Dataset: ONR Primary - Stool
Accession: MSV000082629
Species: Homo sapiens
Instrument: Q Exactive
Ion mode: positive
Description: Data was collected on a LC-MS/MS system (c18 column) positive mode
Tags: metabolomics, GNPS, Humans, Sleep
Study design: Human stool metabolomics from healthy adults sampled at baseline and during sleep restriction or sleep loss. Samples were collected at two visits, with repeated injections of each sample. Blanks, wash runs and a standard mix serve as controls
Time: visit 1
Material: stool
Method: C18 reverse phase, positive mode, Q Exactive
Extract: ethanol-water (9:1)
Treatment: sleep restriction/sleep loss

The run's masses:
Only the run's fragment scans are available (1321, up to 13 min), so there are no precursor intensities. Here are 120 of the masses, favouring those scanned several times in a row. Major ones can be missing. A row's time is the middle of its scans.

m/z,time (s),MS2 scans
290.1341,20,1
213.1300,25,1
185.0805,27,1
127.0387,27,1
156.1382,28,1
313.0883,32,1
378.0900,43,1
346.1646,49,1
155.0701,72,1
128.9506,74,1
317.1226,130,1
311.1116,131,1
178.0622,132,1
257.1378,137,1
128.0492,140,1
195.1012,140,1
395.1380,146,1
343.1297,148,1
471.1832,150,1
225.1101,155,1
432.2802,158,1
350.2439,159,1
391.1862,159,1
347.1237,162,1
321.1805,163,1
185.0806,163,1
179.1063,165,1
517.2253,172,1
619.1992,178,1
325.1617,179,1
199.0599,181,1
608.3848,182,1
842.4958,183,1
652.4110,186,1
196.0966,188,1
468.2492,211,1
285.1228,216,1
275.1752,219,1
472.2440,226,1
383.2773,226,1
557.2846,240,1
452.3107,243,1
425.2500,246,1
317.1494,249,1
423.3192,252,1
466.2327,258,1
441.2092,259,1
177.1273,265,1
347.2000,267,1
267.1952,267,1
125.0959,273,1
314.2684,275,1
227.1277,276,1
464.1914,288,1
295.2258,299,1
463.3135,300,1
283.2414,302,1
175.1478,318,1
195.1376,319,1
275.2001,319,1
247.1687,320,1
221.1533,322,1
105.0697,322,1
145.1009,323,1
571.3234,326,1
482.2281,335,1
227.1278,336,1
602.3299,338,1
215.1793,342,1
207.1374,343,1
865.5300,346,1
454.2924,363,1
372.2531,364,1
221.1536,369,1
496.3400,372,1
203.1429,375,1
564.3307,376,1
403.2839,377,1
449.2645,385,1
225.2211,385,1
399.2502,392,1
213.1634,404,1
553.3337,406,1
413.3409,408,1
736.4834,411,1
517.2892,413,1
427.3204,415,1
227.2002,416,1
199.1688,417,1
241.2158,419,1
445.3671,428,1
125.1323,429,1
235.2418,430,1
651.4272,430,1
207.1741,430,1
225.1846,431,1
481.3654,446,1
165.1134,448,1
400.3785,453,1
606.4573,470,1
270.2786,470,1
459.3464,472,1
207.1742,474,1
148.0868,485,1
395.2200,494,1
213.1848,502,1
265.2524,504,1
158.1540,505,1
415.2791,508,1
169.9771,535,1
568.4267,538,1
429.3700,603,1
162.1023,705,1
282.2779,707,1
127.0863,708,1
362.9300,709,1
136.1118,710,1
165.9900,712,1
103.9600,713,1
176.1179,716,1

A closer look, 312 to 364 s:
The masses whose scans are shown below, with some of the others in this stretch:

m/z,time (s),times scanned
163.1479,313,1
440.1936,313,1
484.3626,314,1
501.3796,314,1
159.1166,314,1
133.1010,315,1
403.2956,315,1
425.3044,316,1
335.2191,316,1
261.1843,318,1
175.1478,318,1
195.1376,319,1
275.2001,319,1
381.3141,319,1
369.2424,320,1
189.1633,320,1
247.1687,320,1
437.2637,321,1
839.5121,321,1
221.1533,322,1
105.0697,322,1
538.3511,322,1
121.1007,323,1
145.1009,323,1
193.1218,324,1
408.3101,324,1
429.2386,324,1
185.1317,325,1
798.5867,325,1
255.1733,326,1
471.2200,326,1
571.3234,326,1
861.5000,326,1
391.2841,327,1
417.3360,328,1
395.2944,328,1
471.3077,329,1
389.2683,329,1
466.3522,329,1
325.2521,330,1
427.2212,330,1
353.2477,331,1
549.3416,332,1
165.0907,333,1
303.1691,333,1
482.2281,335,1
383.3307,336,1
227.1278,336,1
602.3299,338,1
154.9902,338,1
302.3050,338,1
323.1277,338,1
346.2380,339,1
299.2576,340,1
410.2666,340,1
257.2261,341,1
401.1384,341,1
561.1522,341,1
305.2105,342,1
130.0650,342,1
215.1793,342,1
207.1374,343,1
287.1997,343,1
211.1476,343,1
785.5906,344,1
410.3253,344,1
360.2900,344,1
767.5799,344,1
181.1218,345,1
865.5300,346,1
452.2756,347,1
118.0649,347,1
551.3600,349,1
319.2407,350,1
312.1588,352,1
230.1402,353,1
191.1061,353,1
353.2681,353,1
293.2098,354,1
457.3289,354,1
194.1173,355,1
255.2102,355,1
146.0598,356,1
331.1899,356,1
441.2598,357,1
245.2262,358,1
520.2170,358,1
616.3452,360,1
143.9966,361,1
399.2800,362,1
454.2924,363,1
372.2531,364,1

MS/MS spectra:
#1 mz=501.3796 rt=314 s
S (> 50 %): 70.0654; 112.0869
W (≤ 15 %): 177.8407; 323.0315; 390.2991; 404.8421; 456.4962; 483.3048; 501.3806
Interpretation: Candidate ion formulas, none certain: C29H49N4O3+, score 0.43. Fragments with one fitting formula: 112.0869 C5H10N3+, 70.0654 C4H8N+.

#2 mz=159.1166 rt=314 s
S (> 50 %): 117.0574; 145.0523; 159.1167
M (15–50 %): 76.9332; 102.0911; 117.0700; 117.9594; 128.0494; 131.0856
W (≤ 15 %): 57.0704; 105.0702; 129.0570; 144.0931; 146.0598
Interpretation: Ion formula C12H15+; adduct and structure open. A better scan would help confirm this. Some main peaks are unassigned, so the spectrum may be mixed.

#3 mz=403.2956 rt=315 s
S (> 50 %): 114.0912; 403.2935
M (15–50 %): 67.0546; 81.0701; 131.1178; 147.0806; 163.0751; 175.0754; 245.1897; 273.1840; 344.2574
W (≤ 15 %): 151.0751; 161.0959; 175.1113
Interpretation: Candidate ion formulas, none certain: C24H39N2O3+, score 0.57. The first would be C24H38N2O3 as [M+H]+. Under C24H39N2O3+: fragments: 344.2574 C22H34NO2+, 273.1840 C18H25O2+, 245.1897 C17H25O+, 175.1113 C12H15O+, 175.0754 C11H11O2+, 163.0751 C10H11O2+, 161.0959 C11H13O+, 151.0751 C9H11O2+, 147.0806 C10H11O+, 131.1178 C6H15N2O+, 114.0912 C6H12NO+, 81.0701 C6H9+, 67.0546 C5H7+.

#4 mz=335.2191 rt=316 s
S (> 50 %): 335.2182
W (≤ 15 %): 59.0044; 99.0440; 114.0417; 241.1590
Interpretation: Best ion formula, uncertain: C18H32NaO4+.

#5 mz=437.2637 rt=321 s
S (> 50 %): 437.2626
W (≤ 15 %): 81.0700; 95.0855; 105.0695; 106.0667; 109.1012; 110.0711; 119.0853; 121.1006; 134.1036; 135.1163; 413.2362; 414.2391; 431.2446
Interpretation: Fragments with one fitting formula: 135.1163 C10H15+, 121.1006 C9H13+, 119.0853 C9H11+, 110.0711 C5H8N3+, 109.1012 C8H13+, 105.0695 C8H9+, 95.0855 C7H11+, 81.0700 C6H9+.

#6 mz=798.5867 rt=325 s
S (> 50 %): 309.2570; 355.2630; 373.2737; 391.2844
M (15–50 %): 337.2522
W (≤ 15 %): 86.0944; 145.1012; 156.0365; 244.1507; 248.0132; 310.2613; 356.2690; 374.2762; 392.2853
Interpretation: Likely 12-Ketolithocholic acid, CC(CCC(=O)O)C1CCC2C3CCC4CC(O)CCC4(C)C3CC(=O)C12C or a close isomer (C24H38O4, [2M+NH4]+). Class: Steroids and steroid derivatives. Another ion of the same compound would help confirm this.
Fragment ions:
  m/z 391.2844 C24H39O4+
  m/z 373.2737 C24H37O3+
  m/z 355.2630 C24H35O2+
  m/z 337.2522 C24H33O+
  m/z 309.2570 C23H33+
  m/z 145.1012 C11H13+

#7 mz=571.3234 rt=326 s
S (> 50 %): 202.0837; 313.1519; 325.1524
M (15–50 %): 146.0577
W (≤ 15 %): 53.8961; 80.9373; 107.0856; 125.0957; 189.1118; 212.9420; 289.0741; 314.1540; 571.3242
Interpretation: Fragments with one fitting formula: 125.0957 C8H13O+, 107.0856 C8H11+.

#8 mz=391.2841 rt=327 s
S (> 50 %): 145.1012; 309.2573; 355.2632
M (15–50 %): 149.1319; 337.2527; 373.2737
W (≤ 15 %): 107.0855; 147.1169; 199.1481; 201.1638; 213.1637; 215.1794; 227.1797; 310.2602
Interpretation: Appears at about the same time as scan 6, and together they fit one molecule, C24H38O4, as [2M+NH4]+ there and [M+H]+ here. Level 2: 12-Ketolithocholic acid | C24H38O4 | [M+H]+ | CC(CCC(=O)O)C1CCC2C3CCC4CC(O)CCC4(C)C3CC(=O)C12C.
Fragment ions:
  m/z 373.2737 C24H37O3+ (H2O lost)
  m/z 355.2632 C24H35O2+ (2 H2O lost)
  m/z 337.2527 C24H33O+ (3 H2O lost)
  m/z 309.2573 C23H33+
  m/z 227.1797 C17H23+
  m/z 215.1794 C16H23+
  m/z 213.1637 C16H21+
  m/z 201.1638 C15H21+
  m/z 199.1481 C15H19+
  m/z 149.1319 C11H17+
  m/z 147.1169 C11H15+
  m/z 145.1012 C11H13+
  m/z 107.0855 C8H11+

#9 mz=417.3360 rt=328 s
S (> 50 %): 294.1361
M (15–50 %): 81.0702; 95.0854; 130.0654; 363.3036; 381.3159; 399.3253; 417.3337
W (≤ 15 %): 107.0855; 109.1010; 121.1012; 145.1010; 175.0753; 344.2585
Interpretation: Ion formula C27H45O3+; adduct and structure open. Class: Steroids and steroid derivatives.
Fragment ions:
  m/z 417.3337 C27H45O3+ (precursor)
  m/z 399.3253 C27H43O2+ (H2O lost)
  m/z 381.3159 C27H41O+ (2 H2O lost)
  m/z 363.3036 C27H39+ (3 H2O lost)
  m/z 175.0753 C11H11O2+
  m/z 145.1010 C11H13+
  m/z 121.1012 C9H13+
  m/z 109.1010 C8H13+
  m/z 107.0855 C8H11+
  m/z 95.0854 C7H11+
  m/z 81.0702 C6H9+

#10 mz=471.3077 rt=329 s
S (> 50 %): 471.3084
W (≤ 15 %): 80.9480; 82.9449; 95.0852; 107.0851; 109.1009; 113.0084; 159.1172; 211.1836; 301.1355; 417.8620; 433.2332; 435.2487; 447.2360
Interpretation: Ion formula C27H44NaO5+; adduct and structure open. Another ion of the same compound would help confirm this.

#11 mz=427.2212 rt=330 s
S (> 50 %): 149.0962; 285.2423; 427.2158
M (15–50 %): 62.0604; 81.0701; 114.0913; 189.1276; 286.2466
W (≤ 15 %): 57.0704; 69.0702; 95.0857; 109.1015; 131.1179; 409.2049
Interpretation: Fragments with one fitting formula: 149.0962 C10H13O+, 131.1179 C6H15N2O+, 114.0913 C6H12NO+, 109.1015 C8H13+, 95.0857 C7H11+, 81.0701 C6H9+, 69.0702 C5H9+, 62.0604 C2H8NO+, 57.0704 C4H9+.

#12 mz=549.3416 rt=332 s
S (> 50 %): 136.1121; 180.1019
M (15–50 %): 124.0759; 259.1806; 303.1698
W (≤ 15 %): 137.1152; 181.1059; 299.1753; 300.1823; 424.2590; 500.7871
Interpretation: Fragments with one fitting formula: 136.1121 C9H14N+, 124.0759 C7H10NO+.

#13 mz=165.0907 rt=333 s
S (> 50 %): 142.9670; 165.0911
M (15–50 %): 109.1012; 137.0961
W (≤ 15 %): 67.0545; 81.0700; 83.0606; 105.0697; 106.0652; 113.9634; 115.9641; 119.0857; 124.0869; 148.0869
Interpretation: Ion formula C10H13O2+; adduct and structure open.

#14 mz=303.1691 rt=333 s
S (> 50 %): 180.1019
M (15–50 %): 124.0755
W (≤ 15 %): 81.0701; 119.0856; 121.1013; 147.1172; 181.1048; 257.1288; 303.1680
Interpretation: Best ion formula, uncertain: C17H23N2O3+.
Fragment ions:
  m/z 303.1680 C17H23N2O3+ (precursor)
  m/z 257.1288 C15H17N2O2+ (C2H6O lost)
  m/z 180.1019 C10H14NO2+
  m/z 124.0755 C7H10NO+

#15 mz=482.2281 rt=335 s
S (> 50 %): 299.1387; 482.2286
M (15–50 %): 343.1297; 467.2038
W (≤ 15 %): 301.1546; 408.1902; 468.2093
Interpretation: Candidate ion formulas, none certain: C26H32N3O6+, score 0.57. The first would be C26H31N3O6 as [M+H]+. Under C26H32N3O6+: fragments: 408.1902 C23H26N3O4+, 343.1297 C18H19N2O5+, 301.1546 C17H21N2O3+, 299.1387 C17H19N2O3+.

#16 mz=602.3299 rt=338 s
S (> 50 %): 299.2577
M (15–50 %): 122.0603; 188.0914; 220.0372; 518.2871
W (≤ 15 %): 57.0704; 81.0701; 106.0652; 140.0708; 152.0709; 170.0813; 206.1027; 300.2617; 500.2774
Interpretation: Candidate ion formulas, none certain: C33H48NO9+, score 0.12; C31H49NNaO9+, score 0.10. Fragments with one fitting formula: 152.0709 C8H10NO2+, 140.0708 C7H10NO2+, 122.0603 C7H8NO+, 106.0652 C7H8N+.

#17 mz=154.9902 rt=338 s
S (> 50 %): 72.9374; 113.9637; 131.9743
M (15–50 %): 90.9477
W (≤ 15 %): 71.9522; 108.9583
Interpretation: Likely inorganic or metal-containing ion.

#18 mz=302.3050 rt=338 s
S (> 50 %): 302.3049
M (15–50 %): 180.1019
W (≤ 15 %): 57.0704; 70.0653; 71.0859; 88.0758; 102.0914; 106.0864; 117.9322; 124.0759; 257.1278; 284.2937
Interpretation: Ion formula C18H40NO2+; adduct and structure open. Class: Fatty Acyls.
Fragment ions:
  m/z 302.3049 C18H40NO2+ (precursor)
  m/z 284.2937 C18H38NO+ (H2O lost)
  m/z 71.0859 C5H11+
  m/z 57.0704 C4H9+

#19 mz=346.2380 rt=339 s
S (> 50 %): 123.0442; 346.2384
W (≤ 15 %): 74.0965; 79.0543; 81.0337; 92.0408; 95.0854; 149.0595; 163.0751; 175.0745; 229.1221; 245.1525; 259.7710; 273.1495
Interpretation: Best ion formula, uncertain: C21H32NO3+.
Fragment ions:
  m/z 346.2384 C21H32NO3+ (precursor)
  m/z 245.1525 C16H21O2+
  m/z 229.1221 C15H17O2+
  m/z 175.0745 C11H11O2+
  m/z 163.0751 C10H11O2+
  m/z 149.0595 C9H9O2+
  m/z 123.0442 C7H7O2+
  m/z 95.0854 C7H11+
  m/z 81.0337 C5H5O+
  m/z 79.0543 C6H7+
  m/z 74.0965 C4H12N+

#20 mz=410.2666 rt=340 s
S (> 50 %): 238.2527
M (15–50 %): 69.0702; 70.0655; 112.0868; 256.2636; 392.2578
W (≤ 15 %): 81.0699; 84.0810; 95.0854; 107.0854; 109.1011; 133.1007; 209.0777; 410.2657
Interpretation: Likely the lipid LPE O-14:1 (C19H40NO6P, [M+H]+).
Fragment ions:
  m/z 410.2657 C19H41NO6P+ (precursor)
  m/z 256.2636 C16H34NO+
  m/z 238.2527 C16H32N+
  m/z 133.1007 C10H13+
  m/z 109.1011 C8H13+
  m/z 107.0854 C8H11+
  m/z 95.0854 C7H11+
  m/z 84.0810 C5H10N+
  m/z 81.0699 C6H9+
  m/z 70.0655 C4H8N+
  m/z 69.0702 C5H9+

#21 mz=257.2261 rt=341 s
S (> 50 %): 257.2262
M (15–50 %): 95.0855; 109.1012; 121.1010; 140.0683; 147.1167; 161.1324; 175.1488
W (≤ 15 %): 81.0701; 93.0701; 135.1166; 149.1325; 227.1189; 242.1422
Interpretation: Fragments with one fitting formula: 161.1324 C12H17+, 149.1325 C11H17+, 147.1167 C11H15+, 135.1166 C10H15+, 121.1010 C9H13+, 109.1012 C8H13+, 95.0855 C7H11+, 93.0701 C7H9+, 81.0701 C6H9+.

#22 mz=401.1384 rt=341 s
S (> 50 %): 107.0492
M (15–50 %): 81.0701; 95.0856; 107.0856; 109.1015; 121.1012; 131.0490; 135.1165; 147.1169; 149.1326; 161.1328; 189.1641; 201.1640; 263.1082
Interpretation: Candidate ion formulas, none certain: C25H21O5+, score 0.60; C19H27Cl2N2O3+, score 0.16. Under C25H21O5+: assigned ions: 131.0490 C9H7O+, 121.1012 C9H13+, 107.0856 C8H11+, 107.0492 C7H7O+, 95.0856 C7H11+, 81.0701 C6H9+.

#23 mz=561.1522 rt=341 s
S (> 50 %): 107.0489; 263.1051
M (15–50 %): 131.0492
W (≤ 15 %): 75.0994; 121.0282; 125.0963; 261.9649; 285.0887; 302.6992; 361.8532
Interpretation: Candidate ion formulas, none certain: C32H26NaO8+, score 0.09. Fragments with one fitting formula: 125.0963 C8H13O+, 107.0489 C7H7O+.

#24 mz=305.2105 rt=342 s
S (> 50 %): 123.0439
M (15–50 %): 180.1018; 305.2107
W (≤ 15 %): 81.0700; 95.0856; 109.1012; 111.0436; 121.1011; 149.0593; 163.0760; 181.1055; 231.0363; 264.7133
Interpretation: Best ion formula, uncertain: C19H29O3+.
Fragment ions:
  m/z 305.2107 C19H29O3+ (precursor)
  m/z 123.0439 C7H7O2+
  m/z 95.0856 C7H11+

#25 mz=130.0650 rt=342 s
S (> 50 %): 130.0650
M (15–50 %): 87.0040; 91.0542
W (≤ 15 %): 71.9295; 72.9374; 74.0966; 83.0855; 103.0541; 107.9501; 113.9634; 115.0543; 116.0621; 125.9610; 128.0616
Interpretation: Losses from the precursor: HCN to 103.0541. Fragments with one fitting formula: 115.0543 C9H7+, 103.0541 C8H7+.

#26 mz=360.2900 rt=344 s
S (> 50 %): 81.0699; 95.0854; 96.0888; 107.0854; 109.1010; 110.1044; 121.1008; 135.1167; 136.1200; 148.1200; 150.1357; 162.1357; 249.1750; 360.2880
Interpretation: Candidate ion formulas, none certain: C23H38NO2+, score 0.17. Fragments with one fitting formula: 135.1167 C10H15+, 121.1008 C9H13+, 109.1010 C8H13+, 107.0854 C8H11+, 95.0854 C7H11+, 81.0699 C6H9+.

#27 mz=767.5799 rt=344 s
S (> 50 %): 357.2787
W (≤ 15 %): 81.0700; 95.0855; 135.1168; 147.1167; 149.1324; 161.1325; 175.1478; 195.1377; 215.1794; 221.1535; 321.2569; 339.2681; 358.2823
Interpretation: Tentatively CC(CCC(=O)OC1CCC2(C)C(CCC3C2CC(O)C2(C)C(C(C)CCC(=O)O)CCC32)C1)C1CCC2C3CCC4CC(O)CCC4(C)C3CC(O)C12C or a related isomer (C48H78O7, [M+H]+). Class: Steroids and steroid derivatives.
Fragment ions:
  m/z 357.2787 C24H37O2+
  m/z 339.2681 C24H35O+
  m/z 321.2569 C24H33+
  m/z 221.1535 C14H21O2+
  m/z 215.1794 C16H23+
  m/z 195.1377 C12H19O2+
  m/z 175.1478 C13H19+
  m/z 161.1325 C12H17+
  m/z 149.1324 C11H17+
  m/z 147.1167 C11H15+
  m/z 135.1168 C10H15+
  m/z 95.0855 C7H11+
  m/z 81.0700 C6H9+

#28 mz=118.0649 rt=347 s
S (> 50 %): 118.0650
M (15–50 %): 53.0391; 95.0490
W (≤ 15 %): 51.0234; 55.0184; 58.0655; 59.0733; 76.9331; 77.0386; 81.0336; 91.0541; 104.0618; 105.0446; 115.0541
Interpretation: Best ion formula, uncertain: C8H8N+.

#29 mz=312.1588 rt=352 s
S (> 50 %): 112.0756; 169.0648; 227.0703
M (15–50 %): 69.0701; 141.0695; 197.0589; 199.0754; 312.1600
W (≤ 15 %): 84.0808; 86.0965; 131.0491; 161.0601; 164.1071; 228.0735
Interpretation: Likely Piperettine, O=C(C=CC=CC=Cc1ccc2c(c1)OCO2)N1CCCCC1 (C19H21NO3, [M+H]+). Class: Benzodioxoles.
Fragment ions:
  m/z 312.1600 C19H22NO3+ (precursor)
  m/z 227.0703 C14H11O3+ (piece *C(=O)C=CC=CC=Cc1ccc2c(c1)OCO2)
  m/z 199.0754 C13H11O2+ (piece *C=CC=CC=Cc1ccc2c(c1)OCO2)
  m/z 197.0589 C13H9O2+
  m/z 169.0648 C12H9O+
  m/z 164.1071 C10H14NO+ (piece *C=CC=CC(=O)N1CCCCC1)
  m/z 161.0601 C10H9O2+
  m/z 141.0695 C11H9+
  m/z 131.0491 C9H7O+
  m/z 112.0756 C6H10NO+ (piece *C(=O)N1CCCCC1)
  m/z 86.0965 C5H12N+ (piece *N1CCCCC1)
  m/z 84.0808 C5H10N+ tetrahydropyridinium (piperidine type)
  m/z 69.0701 C5H9+
Ranked candidates for C19H21NO3 [M+H]+:
  72% Piperettine, O=C(C=CC=CC=Cc1ccc2c(c1)OCO2)N1CCCCC1
  28% not listed

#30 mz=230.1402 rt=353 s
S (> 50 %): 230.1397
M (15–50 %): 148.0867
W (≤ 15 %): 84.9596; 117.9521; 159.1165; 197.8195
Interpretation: Best ion formula, uncertain: C12H16N5+. A better scan would help confirm this.
Fragment ions:
  m/z 230.1397 C12H16N5+ (precursor)
  m/z 148.0867 C8H10N3+ (C4H6N2 lost)
Ranked candidates for C12H15N5 [M+H]+:
  25% Cc1cc(Nc2cc(C)nc(C)n2)nc(C)n1
  3% Cc1cc(Nc2nc(C)cc(C)n2)nc(C)n1 (in silico)
  72% not listed

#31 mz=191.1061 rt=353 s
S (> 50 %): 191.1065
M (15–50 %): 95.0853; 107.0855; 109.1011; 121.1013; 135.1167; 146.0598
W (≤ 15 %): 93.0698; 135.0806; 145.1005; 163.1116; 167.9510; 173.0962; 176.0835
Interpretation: C12H15O2+; most likely C12H14O2 as [M+H]+. No structure assigned.
Fragment ions:
  m/z 191.1065 C12H15O2+ (precursor)
  m/z 176.0835 C11H12O2+•
  m/z 173.0962 C12H13O+ (H2O lost)
  m/z 163.1116 C11H15O+ (CO lost)
  m/z 145.1005 C11H13+ (CH2O2 lost)
  m/z 135.1167 C10H15+ (C2O2 lost)
  m/z 135.0806 C9H11O+ (C3H4O lost)
  m/z 121.1013 C9H13+ (C3H2O2 lost)
  m/z 109.1011 C8H13+ (C4H2O2 lost)
  m/z 107.0855 C8H11+ (C4H4O2 lost)
  m/z 95.0853 C7H11+ (C5H4O2 lost)
  m/z 93.0698 C7H9+ (C5H6O2 lost)

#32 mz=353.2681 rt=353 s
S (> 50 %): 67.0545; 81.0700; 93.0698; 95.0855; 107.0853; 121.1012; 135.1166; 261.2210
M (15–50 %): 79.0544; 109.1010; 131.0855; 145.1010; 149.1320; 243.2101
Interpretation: Tentatively the lipid MG 18:3 (C21H36O4, [M+H]+).
Fragment ions:
  m/z 261.2210 C18H29O+ (C3H8O3 lost)
  m/z 243.2101 C18H27+
  m/z 149.1320 C11H17+
  m/z 145.1010 C11H13+
  m/z 135.1166 C10H15+
  m/z 131.0855 C10H11+
  m/z 121.1012 C9H13+
  m/z 109.1010 C8H13+
  m/z 107.0853 C8H11+
  m/z 95.0855 C7H11+
  m/z 93.0698 C7H9+
  m/z 81.0700 C6H9+
  m/z 79.0544 C6H7+
  m/z 67.0545 C5H7+

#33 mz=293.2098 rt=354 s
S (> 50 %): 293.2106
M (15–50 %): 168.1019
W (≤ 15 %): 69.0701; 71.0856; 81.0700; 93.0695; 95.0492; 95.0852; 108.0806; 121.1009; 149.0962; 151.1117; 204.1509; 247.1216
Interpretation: Ion formula C18H29O3+; adduct and structure open.
Fragment ions:
  m/z 293.2106 C18H29O3+ (precursor)
  m/z 204.1509 C14H20O+•
  m/z 151.1117 C10H15O+
  m/z 149.0962 C10H13O+
  m/z 121.1009 C9H13+
  m/z 95.0852 C7H11+
  m/z 95.0492 C6H7O+
  m/z 93.0695 C7H9+
  m/z 81.0700 C6H9+
  m/z 71.0856 C5H11+
  m/z 69.0701 C5H9+

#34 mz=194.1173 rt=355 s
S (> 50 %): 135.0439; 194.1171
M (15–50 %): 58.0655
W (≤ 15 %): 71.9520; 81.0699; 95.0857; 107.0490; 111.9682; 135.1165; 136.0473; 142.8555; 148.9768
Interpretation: C11H16NO2+; most likely C11H16NO2 as [M]+. No structure assigned.
Fragment ions:
  m/z 194.1171 C11H16NO2+ (precursor)
  m/z 135.0439 C8H7O2+ (C3H9N lost)
  m/z 107.0490 C7H7O+ (C4H9NO lost)
  m/z 58.0655 C3H8N+
Ranked candidates for C11H16NO2 [M]+:
  53% (4-carboxyphenyl)methyl-trimethylazanium, C[N+](C)(C)Cc1ccc(C(=O)O)cc1
  6% (3-carboxyphenyl)methyl-trimethylazanium, C[N+](C)(C)Cc1cccc(C(=O)O)c1
  41% not listed

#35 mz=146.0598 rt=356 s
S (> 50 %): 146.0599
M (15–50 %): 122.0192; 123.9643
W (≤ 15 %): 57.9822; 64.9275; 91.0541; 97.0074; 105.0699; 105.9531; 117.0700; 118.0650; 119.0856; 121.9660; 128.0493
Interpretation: Ion formula C9H8NO+; adduct and structure open.

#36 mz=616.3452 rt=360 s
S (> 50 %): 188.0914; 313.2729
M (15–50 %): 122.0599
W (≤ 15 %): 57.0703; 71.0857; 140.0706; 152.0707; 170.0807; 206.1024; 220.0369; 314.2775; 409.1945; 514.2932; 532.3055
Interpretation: C27H55NO12P+; most likely C27H54NO12P as [M+H]+. No structure assigned. Class: Glycerophospholipids.
Fragment ions:
  m/z 514.2932 C26H45NO7P+
  m/z 313.2729 C19H37O3+
  m/z 220.0369 C7H11NO5P+
  m/z 206.1024 C8H16NO5+
  m/z 188.0914 C8H14NO4+
  m/z 170.0807 C8H12NO3+
  m/z 152.0707 C8H10NO2+
  m/z 140.0706 C7H10NO2+
  m/z 122.0599 C7H8NO+
  m/z 71.0857 C5H11+
  m/z 57.0703 C4H9+
Ranked candidates for C27H54NO12P [M+H]+:
  41% CCCCCCCCCCCCCCCC(=O)OCC(O)COP(=O)(O)OCCNCC1(O)OCC(O)C(O)C1O
  13% CCCCCCCCCCCCCCCC(=O)OC(CO)COP(=O)(O)OCCNCC1(O)OCC(O)C(O)C1O
  46% not listed

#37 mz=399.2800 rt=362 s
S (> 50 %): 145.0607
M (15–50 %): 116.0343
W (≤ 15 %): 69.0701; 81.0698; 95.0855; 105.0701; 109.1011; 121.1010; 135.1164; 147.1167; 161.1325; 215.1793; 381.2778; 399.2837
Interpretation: Fragments with one fitting formula: 161.1325 C12H17+, 147.1167 C11H15+, 145.0607 C5H9N2O3+, 135.1164 C10H15+, 121.1010 C9H13+, 116.0343 C4H6NO3+, 109.1011 C8H13+, 95.0855 C7H11+, 81.0698 C6H9+.

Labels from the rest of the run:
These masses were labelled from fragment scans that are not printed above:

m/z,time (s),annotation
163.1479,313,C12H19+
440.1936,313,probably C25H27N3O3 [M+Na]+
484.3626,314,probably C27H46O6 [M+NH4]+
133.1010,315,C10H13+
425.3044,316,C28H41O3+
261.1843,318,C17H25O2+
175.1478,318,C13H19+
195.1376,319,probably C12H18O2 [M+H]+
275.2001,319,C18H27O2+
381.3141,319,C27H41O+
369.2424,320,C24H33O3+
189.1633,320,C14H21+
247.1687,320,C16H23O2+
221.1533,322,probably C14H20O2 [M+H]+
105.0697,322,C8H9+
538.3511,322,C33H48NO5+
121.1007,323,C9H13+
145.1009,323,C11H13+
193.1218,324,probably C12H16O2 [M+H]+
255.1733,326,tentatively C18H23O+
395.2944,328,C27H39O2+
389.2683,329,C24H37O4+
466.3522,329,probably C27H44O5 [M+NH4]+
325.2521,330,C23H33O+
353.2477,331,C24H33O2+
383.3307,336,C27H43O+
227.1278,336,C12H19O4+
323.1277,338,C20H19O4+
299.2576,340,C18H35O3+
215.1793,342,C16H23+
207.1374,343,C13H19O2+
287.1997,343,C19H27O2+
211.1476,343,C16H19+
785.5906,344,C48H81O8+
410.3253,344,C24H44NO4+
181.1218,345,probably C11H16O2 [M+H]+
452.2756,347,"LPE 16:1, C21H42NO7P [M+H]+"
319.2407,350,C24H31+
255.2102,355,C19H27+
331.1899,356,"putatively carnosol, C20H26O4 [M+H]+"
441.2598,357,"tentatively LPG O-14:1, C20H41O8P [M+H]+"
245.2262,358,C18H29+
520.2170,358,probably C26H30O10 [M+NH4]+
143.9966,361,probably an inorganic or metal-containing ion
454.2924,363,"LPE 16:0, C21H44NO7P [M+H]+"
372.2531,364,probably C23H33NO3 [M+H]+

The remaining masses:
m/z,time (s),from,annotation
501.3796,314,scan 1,unknown
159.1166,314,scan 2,probably C12H15+ (the spectrum may be mixed)
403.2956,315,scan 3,unknown
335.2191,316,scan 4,tentatively C18H32NaO4+
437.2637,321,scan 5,unknown
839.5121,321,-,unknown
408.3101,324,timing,probably [M+NH4]+ of the molecule that gives 391.2841 (putatively 12-Ketolithocholic acid)
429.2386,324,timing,probably [M+K]+ of the molecule that gives 391.2841 (putatively 12-Ketolithocholic acid)
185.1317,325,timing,probably [M+H-2H2O]+ of the molecule that gives 221.1533 (C14H20O2)
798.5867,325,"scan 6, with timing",probably [2M+NH4]+ of the molecule that gives 391.2841 (putatively 12-Ketolithocholic acid)
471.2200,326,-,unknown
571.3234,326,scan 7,unknown
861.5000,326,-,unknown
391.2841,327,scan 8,"putatively 12-Ketolithocholic acid, C24H38O4 [M+H]+"
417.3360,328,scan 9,C27H45O3+
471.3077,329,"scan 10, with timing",probably [M+Na]+ of the molecule that gives 466.3522 (C27H44O5)
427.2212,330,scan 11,unknown
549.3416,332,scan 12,unknown
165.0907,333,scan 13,probably C10H13O2+
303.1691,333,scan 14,tentatively C17H23N2O3+
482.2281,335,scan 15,unknown
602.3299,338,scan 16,unknown
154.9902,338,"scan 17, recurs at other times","probably an inorganic or metal-containing ion (perhaps background, or a peak's tail)"
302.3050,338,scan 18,C18H40NO2+
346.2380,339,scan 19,tentatively C21H32NO3+
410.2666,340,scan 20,"likely LPE O-14:1, C19H40NO6P [M+H]+"
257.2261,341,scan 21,unknown
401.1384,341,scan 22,unknown
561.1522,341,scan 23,unknown
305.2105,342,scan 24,tentatively C19H29O3+
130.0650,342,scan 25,unknown
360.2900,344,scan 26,unknown
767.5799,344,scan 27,"tentatively CC(CCC(=O)OC1CCC2(C)C(CCC3C2CC(O)C2(C)C(C(C)CCC(=O)O)CCC32)C1)C1CCC2C3CCC4CC(O)CCC4(C)C3CC(O)C12C or an isomer, C48H78O7 [M+H]+"
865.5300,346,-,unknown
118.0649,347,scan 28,tentatively C8H8N+
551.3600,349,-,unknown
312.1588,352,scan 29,"likely Piperettine, C19H21NO3 [M+H]+"
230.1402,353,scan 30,tentatively C12H16N5+
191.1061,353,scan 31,probably C12H14O2 [M+H]+
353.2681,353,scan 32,"tentatively MG 18:3, C21H36O4 [M+H]+"
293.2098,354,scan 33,C18H29O3+
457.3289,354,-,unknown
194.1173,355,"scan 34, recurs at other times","probably C11H16NO2 [M]+ (perhaps background, or a peak's tail)"
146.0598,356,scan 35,probably C9H8NO+
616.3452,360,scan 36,probably C27H54NO12P [M+H]+
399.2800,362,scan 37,unknown

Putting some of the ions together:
- At 322 s, 2 masses probably come from one molecule, C14H20O2: 221.1533 [M+H]+ and 185.1317 [M+H-2H2O]+.
- At 327 s, 4 masses probably come from one molecule, putatively 12-Ketolithocholic acid (C24H38O4): 391.2841 [M+H]+, 408.3101 [M+NH4]+, 429.2386 [M+K]+ and 798.5867 [2M+NH4]+.
- At 329 s, 2 masses probably come from one molecule, C27H44O5: 466.3522 [M+NH4]+ and 471.3077 [M+Na]+.